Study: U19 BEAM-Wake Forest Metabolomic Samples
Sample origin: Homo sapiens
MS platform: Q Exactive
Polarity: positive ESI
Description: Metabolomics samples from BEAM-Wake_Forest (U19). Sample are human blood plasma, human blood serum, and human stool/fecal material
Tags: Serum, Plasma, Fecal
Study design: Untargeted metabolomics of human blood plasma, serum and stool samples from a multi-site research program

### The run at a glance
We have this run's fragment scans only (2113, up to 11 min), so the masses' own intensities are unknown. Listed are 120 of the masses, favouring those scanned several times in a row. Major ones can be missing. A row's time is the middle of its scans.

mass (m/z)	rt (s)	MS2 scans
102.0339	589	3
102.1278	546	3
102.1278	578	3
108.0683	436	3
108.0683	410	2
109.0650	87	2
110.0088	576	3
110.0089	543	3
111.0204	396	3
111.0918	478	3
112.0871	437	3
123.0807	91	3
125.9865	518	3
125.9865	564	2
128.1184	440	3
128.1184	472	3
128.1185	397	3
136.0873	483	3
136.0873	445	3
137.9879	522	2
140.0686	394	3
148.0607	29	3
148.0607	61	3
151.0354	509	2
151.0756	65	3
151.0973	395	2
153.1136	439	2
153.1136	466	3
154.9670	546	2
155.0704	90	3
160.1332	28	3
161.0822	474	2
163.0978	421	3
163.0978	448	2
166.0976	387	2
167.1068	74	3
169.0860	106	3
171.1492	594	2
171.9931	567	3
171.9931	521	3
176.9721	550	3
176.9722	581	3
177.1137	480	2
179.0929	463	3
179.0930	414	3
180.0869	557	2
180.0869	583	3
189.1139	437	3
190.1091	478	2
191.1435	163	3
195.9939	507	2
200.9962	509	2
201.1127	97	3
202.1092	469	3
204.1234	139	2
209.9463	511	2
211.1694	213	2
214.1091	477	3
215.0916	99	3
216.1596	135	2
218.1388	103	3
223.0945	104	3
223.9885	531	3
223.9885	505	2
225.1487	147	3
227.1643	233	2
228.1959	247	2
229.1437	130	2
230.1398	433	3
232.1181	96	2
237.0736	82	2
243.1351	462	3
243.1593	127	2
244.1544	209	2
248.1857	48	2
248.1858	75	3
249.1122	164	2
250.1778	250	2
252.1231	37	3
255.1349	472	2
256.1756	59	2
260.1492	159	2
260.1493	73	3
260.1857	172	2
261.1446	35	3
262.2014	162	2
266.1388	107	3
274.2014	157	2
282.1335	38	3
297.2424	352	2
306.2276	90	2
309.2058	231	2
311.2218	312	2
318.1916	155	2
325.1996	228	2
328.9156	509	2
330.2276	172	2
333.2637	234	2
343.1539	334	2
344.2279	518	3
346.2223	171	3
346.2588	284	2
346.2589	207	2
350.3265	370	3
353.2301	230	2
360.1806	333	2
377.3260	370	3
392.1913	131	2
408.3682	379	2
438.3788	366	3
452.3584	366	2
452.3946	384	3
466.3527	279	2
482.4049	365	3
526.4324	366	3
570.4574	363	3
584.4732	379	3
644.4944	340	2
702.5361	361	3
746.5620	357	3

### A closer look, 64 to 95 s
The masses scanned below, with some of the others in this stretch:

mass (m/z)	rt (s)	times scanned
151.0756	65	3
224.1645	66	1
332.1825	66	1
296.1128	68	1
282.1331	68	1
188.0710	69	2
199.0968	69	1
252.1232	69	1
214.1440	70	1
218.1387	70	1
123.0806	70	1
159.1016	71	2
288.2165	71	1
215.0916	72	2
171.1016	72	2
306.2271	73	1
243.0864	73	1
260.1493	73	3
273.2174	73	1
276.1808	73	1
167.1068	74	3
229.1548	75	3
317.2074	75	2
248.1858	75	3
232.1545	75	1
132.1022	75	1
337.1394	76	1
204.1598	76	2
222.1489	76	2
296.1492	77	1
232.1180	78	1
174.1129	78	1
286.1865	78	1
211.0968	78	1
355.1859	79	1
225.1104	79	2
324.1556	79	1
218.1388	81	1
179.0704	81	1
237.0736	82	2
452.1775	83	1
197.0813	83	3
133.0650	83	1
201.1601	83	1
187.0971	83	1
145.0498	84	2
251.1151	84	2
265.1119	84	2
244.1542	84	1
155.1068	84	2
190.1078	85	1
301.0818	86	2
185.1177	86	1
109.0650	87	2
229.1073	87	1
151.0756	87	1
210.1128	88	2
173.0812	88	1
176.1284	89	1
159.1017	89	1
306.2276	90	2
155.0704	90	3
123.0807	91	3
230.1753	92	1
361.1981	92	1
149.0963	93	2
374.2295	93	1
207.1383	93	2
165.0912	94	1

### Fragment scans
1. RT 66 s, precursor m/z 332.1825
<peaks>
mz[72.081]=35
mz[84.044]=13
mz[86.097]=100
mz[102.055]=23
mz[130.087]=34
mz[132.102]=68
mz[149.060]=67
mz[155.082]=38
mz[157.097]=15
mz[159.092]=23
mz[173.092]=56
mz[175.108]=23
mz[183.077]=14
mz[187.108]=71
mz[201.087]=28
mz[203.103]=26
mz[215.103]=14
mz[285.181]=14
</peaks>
Assigned ions: 187.108 C8H15N2O3+, 132.102 C6H14NO2+, 86.097 C5H12N+. C14H26N3O6+; most likely C14H25N3O6 as [M+H]+. No structure assigned. Confidence 0.95.

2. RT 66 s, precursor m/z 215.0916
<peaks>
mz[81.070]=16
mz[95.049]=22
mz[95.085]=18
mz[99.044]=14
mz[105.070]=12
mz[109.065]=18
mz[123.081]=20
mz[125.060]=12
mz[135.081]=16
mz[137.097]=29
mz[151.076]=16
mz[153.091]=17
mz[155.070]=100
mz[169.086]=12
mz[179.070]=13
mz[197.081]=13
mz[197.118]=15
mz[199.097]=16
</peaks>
Fragment formulas: 155.070 C8H11O3+, 137.097 C9H13O+. C10H15O5+; most likely C10H14O5 as [M+H]+. No structure assigned. Confidence 0.92.

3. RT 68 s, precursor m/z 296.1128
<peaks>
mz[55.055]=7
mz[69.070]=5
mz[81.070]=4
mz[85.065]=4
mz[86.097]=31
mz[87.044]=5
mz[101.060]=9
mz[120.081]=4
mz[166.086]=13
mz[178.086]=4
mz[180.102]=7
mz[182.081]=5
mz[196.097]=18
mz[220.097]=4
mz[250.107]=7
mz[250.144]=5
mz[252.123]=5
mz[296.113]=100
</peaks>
Fragment formulas: 196.097 C10H14NO3+, 166.086 C9H12NO2+, 101.060 C5H9O2+, 86.097 C5H12N+. C14H18NO6+; most likely C14H17NO6 as [M+H]+. No structure assigned. Confidence 0.84.

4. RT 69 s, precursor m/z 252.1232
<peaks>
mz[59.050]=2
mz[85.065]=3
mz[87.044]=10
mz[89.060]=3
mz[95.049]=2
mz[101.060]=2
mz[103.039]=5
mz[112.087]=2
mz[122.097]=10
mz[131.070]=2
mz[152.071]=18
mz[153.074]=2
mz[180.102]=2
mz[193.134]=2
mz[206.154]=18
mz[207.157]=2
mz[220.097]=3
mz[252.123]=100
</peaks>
Neutral losses: CH4O to 220.097. Assigned ions: 152.071 C8H10NO2+, 122.097 C8H12N+, 87.044 C4H7O2+. C13H18NO4+; most likely C13H17NO4 as [M+H]+. No structure assigned. Confidence 0.72.

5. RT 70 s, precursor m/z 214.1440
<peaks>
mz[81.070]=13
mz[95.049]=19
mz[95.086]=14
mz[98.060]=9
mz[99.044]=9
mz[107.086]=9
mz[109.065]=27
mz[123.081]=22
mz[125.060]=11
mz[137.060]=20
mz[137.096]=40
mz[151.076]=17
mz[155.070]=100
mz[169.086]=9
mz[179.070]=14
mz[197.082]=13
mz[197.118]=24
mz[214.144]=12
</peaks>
Peaks explained: 155.070 C8H11O3+, 137.096 C9H13O+, 109.065 C7H9O+. Composition C11H20NO3+; not identified further. May be an in-source fragment. Confidence 0.99.

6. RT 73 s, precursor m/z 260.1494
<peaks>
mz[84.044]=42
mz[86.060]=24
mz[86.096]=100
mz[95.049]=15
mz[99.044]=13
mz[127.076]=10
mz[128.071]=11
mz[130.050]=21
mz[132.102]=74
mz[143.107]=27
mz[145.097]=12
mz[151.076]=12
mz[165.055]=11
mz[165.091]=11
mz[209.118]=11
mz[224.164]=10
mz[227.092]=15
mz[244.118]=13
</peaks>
Assigned product ions: 132.102 C6H14NO2+, 86.096 C5H12N+, 84.044 C4H6NO+. C12H22NO5+; most likely C12H21NO5 as [M+H]+. No structure assigned. Confidence 0.95. Likely class: Carboxylic acids and derivatives.

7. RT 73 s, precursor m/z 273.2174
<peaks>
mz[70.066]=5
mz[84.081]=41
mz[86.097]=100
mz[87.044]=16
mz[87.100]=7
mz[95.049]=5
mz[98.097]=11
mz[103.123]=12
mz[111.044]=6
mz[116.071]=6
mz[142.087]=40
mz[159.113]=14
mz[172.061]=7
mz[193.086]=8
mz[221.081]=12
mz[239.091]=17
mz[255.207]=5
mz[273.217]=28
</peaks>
Fragment formulas: 142.087 C7H12NO2+, 87.044 C4H7O2+, 86.097 C5H12N+, 84.081 C5H10N+. C14H29N2O3+; most likely C14H28N2O3 as [M+H]+. No structure assigned. Confidence 0.84.

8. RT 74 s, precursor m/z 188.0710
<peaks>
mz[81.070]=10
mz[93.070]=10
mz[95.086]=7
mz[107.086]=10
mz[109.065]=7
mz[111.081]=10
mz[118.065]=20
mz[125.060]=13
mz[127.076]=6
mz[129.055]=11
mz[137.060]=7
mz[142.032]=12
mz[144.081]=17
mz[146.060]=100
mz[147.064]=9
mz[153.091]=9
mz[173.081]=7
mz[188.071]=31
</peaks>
Assigned ions: 146.060 C9H8NO+, 118.065 C8H8N+. Composition C11H10NO2+; not identified further. Confidence 0.99.

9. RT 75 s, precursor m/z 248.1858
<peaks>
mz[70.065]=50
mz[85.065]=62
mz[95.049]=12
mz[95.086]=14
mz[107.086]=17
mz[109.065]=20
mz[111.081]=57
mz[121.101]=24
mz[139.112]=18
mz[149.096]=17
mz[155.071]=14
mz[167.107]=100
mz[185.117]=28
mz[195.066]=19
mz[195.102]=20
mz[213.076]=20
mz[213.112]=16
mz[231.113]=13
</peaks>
Fragment formulas: 185.117 C10H17O3+, 167.107 C10H15O2+, 111.081 C7H11O+, 85.065 C5H9O+. Composition C12H26NO4+; not identified further. Confidence 0.93.

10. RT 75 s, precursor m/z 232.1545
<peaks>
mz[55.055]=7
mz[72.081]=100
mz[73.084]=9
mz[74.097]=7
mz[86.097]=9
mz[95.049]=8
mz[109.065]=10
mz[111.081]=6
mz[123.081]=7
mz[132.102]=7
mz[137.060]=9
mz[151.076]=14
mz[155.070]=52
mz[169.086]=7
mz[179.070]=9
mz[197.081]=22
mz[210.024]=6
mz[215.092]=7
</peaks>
Composition C11H22NO4+; not identified further. Confidence 1.00. Likely class: Carboxylic acids and derivatives.

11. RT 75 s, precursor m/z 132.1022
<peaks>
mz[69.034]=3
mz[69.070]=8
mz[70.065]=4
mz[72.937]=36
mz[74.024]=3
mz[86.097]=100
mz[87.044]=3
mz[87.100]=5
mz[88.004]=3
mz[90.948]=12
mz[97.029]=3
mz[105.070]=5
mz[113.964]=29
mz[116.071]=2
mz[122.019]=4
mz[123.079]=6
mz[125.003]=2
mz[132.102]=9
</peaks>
Peaks explained: 86.097 C5H12N+, 70.065 C4H8N+, 69.070 C5H9+. C6H14NO2+; most likely C6H13NO2 as [M+H]+. No structure assigned. Confidence 0.97. Likely class: Carboxylic acids and derivatives.
Chance of each structure for C6H13NO2 [M+H]+: 22% Leucine, CC(C)CC(N)C(=O)O; 12% Isoleucine, CCC(C)C(N)C(=O)O; 5% Norleucine, CCCCC(N)C(=O)O; 61% other

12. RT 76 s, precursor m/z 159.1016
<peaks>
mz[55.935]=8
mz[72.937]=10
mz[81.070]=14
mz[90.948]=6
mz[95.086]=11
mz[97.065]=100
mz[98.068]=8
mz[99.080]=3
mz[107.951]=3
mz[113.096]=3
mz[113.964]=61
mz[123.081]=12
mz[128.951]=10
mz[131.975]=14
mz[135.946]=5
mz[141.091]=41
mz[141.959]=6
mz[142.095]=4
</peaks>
Fragments: 141.091 C8H13O2+, 123.081 C8H11O+, 97.065 C6H9O+, 95.086 C7H11+, 81.070 C6H9+. C8H15O3+; most likely C8H14O3 as [M+H]+. No structure assigned. Confidence 0.95.

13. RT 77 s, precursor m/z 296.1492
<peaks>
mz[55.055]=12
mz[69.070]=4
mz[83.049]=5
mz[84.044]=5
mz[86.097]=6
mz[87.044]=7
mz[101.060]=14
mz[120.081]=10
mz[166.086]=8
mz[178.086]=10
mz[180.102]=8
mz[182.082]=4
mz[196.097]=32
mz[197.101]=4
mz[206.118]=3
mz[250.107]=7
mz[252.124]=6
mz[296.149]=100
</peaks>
Assigned ions: 196.097 C10H14NO3+, 101.060 C5H9O2+, 55.055 C4H7+. Composition C15H22NO5+; not identified further. Confidence 0.97.

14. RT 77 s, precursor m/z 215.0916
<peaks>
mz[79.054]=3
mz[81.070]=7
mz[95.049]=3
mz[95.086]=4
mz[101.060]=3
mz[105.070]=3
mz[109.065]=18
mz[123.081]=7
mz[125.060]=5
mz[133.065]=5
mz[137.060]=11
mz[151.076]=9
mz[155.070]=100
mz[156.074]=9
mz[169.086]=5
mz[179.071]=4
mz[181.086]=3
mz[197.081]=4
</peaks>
Assigned product ions: 155.070 C8H11O3+, 151.076 C9H11O2+, 137.060 C8H9O2+, 123.081 C8H11O+, 109.065 C7H9O+, 81.070 C6H9+. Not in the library, but it fragments like Papyracillic acid A (C=C1C(C)C(C)(O)OC12OC(=O)C=C2OC) offset by -12.0000 = -C. Likely C10H14O5, observed as [M+H]+. The formula is firmer than the structure.

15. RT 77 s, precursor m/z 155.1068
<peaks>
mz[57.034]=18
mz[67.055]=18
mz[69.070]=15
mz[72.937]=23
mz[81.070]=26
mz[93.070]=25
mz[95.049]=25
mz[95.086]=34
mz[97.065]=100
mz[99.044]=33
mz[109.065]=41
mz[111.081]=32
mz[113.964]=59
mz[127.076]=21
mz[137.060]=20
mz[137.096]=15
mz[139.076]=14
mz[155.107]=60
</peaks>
Assigned ions: 109.065 C7H9O+, 99.044 C5H7O2+, 97.065 C6H9O+, 95.086 C7H11+. C9H15O2+; most likely C9H14O2 as [M+H]+. No structure assigned. Confidence 0.96.

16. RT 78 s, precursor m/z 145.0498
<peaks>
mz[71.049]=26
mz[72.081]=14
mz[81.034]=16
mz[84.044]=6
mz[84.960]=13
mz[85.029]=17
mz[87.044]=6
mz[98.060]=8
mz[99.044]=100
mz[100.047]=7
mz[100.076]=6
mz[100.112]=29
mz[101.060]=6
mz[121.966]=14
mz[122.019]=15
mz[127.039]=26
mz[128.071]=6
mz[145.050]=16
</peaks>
Peaks explained: 127.039 C6H7O3+, 99.044 C5H7O2+, 71.049 C4H7O+. Composition C6H9O4+; not identified further. Confidence 1.00.

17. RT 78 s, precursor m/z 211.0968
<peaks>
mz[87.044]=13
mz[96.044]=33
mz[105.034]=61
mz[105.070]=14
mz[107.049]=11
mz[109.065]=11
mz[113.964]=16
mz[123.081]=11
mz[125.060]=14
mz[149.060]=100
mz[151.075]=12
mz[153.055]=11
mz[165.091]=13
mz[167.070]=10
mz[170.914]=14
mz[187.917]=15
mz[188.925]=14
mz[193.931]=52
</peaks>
Assigned product ions: 149.060 C9H9O2+, 125.060 C7H9O2+, 105.070 C8H9+, 105.034 C7H5O+. Composition C11H15O4+; not identified further. Confidence 0.98.

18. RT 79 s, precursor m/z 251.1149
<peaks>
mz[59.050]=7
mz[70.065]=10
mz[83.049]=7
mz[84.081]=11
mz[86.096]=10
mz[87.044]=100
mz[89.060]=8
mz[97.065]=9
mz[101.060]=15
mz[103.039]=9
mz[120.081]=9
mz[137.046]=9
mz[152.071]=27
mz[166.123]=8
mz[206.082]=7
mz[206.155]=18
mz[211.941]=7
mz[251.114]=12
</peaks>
Low-mass fragments fit 152.071 C8H10NO2+, 101.060 C5H9O2+, 87.044 C4H7O2+, 86.096 C5H12N+, 84.081 C5H10N+. Formula: undetermined. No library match.

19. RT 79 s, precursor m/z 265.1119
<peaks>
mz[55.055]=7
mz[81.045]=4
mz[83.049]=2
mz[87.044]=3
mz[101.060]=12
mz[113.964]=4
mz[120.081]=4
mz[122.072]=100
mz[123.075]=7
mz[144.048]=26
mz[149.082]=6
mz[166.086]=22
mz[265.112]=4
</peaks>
Composition C12H17N4OS+; not identified further. Confidence 1.00. Likely class: Diazines.

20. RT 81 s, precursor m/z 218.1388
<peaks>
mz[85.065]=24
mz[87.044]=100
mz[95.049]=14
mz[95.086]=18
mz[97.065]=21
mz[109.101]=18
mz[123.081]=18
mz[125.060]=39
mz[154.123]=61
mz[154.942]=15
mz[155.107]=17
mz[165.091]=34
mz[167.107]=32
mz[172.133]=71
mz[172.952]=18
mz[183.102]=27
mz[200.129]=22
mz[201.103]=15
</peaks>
Assigned ions: 183.102 C10H15O3+, 172.133 C9H18NO2+, 165.091 C10H13O2+, 154.123 C9H16NO+, 125.060 C7H9O2+, 87.044 C4H7O2+. Composition C10H20NO4+; not identified further. Confidence 1.00. Likely class: Carboxylic acids and derivatives.

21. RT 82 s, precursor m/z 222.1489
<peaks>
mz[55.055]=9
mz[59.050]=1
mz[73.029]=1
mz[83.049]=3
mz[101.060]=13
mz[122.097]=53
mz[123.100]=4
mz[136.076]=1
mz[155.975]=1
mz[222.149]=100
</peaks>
Fragments: 122.097 C8H12N+, 101.060 C5H9O2+, 83.049 C5H7O+, 55.055 C4H7+. Composition C13H20NO2+; not identified further. Confidence 1.00.
Chance of each structure for C13H20NO2 [M]+: 14% Cc1cc(C)[n+](CCCCC(=O)O)c(C)c1 (in silico); 86% other

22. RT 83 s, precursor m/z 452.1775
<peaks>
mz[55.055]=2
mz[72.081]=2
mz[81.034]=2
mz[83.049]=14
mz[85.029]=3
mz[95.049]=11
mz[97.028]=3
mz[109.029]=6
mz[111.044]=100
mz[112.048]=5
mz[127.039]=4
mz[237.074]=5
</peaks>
Fragment formulas: 111.044 C6H7O2+, 95.049 C6H7O+, 83.049 C5H7O+. C18H30NO12+; most likely C18H26O12 as [M+NH4]+. No structure assigned. Confidence 0.99.

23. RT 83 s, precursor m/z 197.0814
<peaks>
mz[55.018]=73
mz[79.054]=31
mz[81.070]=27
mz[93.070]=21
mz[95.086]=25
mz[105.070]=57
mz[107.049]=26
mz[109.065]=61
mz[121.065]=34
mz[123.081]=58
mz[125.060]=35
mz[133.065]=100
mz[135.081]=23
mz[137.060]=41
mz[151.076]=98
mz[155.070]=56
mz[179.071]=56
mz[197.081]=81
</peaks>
Composition C10H13O4+; not identified further. Confidence 0.99.

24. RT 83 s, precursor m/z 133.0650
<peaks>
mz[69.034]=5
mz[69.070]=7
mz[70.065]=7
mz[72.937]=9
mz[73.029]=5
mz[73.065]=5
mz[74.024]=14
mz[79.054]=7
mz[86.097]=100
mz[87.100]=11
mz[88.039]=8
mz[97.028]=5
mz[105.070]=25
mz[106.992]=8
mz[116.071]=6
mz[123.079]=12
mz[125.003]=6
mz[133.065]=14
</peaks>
Neutral losses: CO to 105.070. Low-mass fragments fit 105.070 C8H9+, 86.097 C5H12N+, 79.054 C6H7+, 70.065 C4H8N+, 69.070 C5H9+. Formula: undetermined. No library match.

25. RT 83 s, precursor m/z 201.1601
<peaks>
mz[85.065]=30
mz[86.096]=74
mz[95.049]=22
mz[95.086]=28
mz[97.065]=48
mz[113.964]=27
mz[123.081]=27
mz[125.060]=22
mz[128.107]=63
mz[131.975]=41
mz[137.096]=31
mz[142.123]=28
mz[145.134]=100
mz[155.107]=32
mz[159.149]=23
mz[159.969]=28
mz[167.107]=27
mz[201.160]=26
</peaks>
Neutral losses: C2H2O to 159.149. Fragment formulas: 155.107 C9H15O2+, 145.134 C7H17N2O+, 137.096 C9H13O+, 128.107 C7H14NO+, 97.065 C6H9O+, 86.096 C5H12N+. Tentative composition C10H21N2O2+. Confidence 0.67.
Chance of each structure for C10H20N2O2 [M+H]+: 11% CCC(=O)NCCCCCNC(C)=O (in silico); 89% other

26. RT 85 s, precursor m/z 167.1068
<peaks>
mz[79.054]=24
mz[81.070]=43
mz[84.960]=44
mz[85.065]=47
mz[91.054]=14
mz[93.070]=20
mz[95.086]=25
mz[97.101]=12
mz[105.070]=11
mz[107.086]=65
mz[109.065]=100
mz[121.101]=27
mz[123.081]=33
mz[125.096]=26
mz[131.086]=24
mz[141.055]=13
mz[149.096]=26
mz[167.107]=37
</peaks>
Peaks explained: 109.065 C7H9O+, 107.086 C8H11+, 85.065 C5H9O+, 81.070 C6H9+. Composition C10H15O2+; not identified further. Confidence 1.00.

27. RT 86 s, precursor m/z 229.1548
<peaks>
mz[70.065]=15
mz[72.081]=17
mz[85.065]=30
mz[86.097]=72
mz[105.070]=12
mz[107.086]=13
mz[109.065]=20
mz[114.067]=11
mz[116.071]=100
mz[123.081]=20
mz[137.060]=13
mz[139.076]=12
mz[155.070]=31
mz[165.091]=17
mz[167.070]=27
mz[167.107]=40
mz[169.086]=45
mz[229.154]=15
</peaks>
Fragments: 169.086 C9H13O3+, 167.107 C10H15O2+, 155.070 C8H11O3+, 116.071 C5H10NO2+, 86.097 C5H12N+, 85.065 C5H9O+. C11H21N2O3+; most likely C11H20N2O3 as [M+H]+. No structure assigned. Confidence 0.81. Likely class: Carboxylic acids and derivatives.
Chance of each structure for C11H20N2O3 [M+H]+: 14% Leucylproline, CC(C)CC(N)C(=O)N1CCCC1C(=O)O; 86% other

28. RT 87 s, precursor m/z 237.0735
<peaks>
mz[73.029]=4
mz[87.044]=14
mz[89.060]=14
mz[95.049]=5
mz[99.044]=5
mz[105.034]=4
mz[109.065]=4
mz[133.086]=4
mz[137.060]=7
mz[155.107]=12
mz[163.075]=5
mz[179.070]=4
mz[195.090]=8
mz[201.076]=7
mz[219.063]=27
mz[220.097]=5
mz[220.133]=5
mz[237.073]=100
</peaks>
Neutral losses: H2O to 219.063. Assigned ions: 219.063 C10H12NaO4+, 201.076 C9H13O5+, 89.060 C4H9O2+, 87.044 C4H7O2+. Tentative composition C10H14NaO5+. Confidence 0.81.

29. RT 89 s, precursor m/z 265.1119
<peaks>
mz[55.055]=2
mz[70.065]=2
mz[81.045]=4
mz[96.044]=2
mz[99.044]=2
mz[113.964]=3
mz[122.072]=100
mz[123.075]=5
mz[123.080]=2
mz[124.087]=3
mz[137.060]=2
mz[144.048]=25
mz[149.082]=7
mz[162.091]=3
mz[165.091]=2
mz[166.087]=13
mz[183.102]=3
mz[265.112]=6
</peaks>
Fragment formulas: 149.082 C7H9N4+, 144.048 C6H10NOS+, 122.072 C6H8N3+, 81.045 C4H5N2+. Composition C12H17N4OS+; not identified further. Confidence 1.00. Likely class: Diazines.

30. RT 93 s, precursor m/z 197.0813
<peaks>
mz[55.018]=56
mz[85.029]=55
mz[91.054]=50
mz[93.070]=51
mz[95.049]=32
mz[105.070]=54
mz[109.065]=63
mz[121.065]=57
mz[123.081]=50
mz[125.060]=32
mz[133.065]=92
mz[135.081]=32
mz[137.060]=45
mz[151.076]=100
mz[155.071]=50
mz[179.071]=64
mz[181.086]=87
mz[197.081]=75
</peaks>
Peaks explained: 151.076 C9H11O2+, 133.065 C9H9O+. The ion is best explained as C10H13O4+.

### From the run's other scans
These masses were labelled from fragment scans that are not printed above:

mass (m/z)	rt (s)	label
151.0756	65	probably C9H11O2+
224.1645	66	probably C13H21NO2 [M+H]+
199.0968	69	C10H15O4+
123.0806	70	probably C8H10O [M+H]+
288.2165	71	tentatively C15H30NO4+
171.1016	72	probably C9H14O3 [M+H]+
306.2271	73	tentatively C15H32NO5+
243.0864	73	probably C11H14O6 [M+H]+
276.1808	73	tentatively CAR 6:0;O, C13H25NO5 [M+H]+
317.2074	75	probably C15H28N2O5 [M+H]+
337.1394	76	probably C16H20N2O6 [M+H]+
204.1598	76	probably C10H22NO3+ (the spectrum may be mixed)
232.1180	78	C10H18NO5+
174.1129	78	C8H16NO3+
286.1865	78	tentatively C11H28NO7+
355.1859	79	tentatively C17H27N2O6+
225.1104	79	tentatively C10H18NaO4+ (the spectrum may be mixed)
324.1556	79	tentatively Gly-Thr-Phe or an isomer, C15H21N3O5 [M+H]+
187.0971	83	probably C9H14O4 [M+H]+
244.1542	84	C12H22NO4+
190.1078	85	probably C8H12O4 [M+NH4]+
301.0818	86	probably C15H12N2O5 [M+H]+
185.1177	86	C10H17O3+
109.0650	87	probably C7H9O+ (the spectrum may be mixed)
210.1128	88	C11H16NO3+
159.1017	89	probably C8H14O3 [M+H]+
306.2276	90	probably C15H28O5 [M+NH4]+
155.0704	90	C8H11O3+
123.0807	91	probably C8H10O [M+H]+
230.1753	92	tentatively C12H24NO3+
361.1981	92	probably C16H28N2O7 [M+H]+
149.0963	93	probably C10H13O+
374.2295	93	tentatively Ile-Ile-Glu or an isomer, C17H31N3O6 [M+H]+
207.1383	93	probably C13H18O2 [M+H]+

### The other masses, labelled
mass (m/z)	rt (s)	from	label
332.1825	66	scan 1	probably C14H25N3O6 [M+H]+
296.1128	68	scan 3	probably C14H17NO6 [M+H]+
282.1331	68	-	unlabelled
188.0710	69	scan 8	C11H10NO2+
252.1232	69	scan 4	probably C13H17NO4 [M+H]+
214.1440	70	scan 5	C11H20NO3+
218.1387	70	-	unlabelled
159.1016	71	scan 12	probably C8H14O3 [M+H]+
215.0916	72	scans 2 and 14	probably C10H14O5 [M+H]+
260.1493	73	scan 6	probably C12H21NO5 [M+H]+
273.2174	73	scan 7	probably C14H28N2O3 [M+H]+
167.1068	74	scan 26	C10H15O2+
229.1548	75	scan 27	probably C11H20N2O3 [M+H]+
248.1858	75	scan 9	C12H26NO4+
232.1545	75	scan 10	C11H22NO4+
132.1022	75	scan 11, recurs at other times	probably C6H13NO2 [M+H]+ (perhaps background, or a peak's tail)
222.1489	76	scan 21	C13H20NO2+
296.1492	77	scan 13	C15H22NO5+
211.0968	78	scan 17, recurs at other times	C11H15O4+ (perhaps background, or a peak's tail)
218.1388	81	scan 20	C10H20NO4+
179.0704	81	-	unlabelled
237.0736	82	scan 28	tentatively C10H14NaO5+
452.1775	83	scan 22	probably C18H26O12 [M+NH4]+
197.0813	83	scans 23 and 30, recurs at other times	C10H13O4+ (perhaps background, or a peak's tail)
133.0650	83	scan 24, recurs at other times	unlabelled (perhaps background, or a peak's tail)
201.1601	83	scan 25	tentatively C10H21N2O2+
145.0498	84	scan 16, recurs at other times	C6H9O4+ (perhaps background, or a peak's tail)
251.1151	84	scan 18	unlabelled
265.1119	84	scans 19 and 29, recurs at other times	C12H17N4OS+ (perhaps background, or a peak's tail)
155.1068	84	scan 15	probably C9H14O2 [M+H]+
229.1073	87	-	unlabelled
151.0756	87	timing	probably [M+H-2H2O]+ of the molecule that gives 187.0971 (C9H14O4)
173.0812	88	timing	probably [M+H]+ of the molecule that gives 190.1078 (C8H12O4)
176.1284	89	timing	probably [M+NH4]+ of the molecule that gives 159.1017 (C8H14O3)
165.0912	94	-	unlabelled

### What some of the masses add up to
- At 83 s, 2 masses probably come from one molecule, C9H14O4: 187.0971 [M+H]+ and 151.0756 [M+H-2H2O]+.
- At 85 s, 2 masses probably come from one molecule, C8H12O4: 190.1078 [M+NH4]+ and 173.0812 [M+H]+.
- At 89 s, 2 masses probably come from one molecule, C8H14O3: 159.1017 [M+H]+ and 176.1284 [M+NH4]+.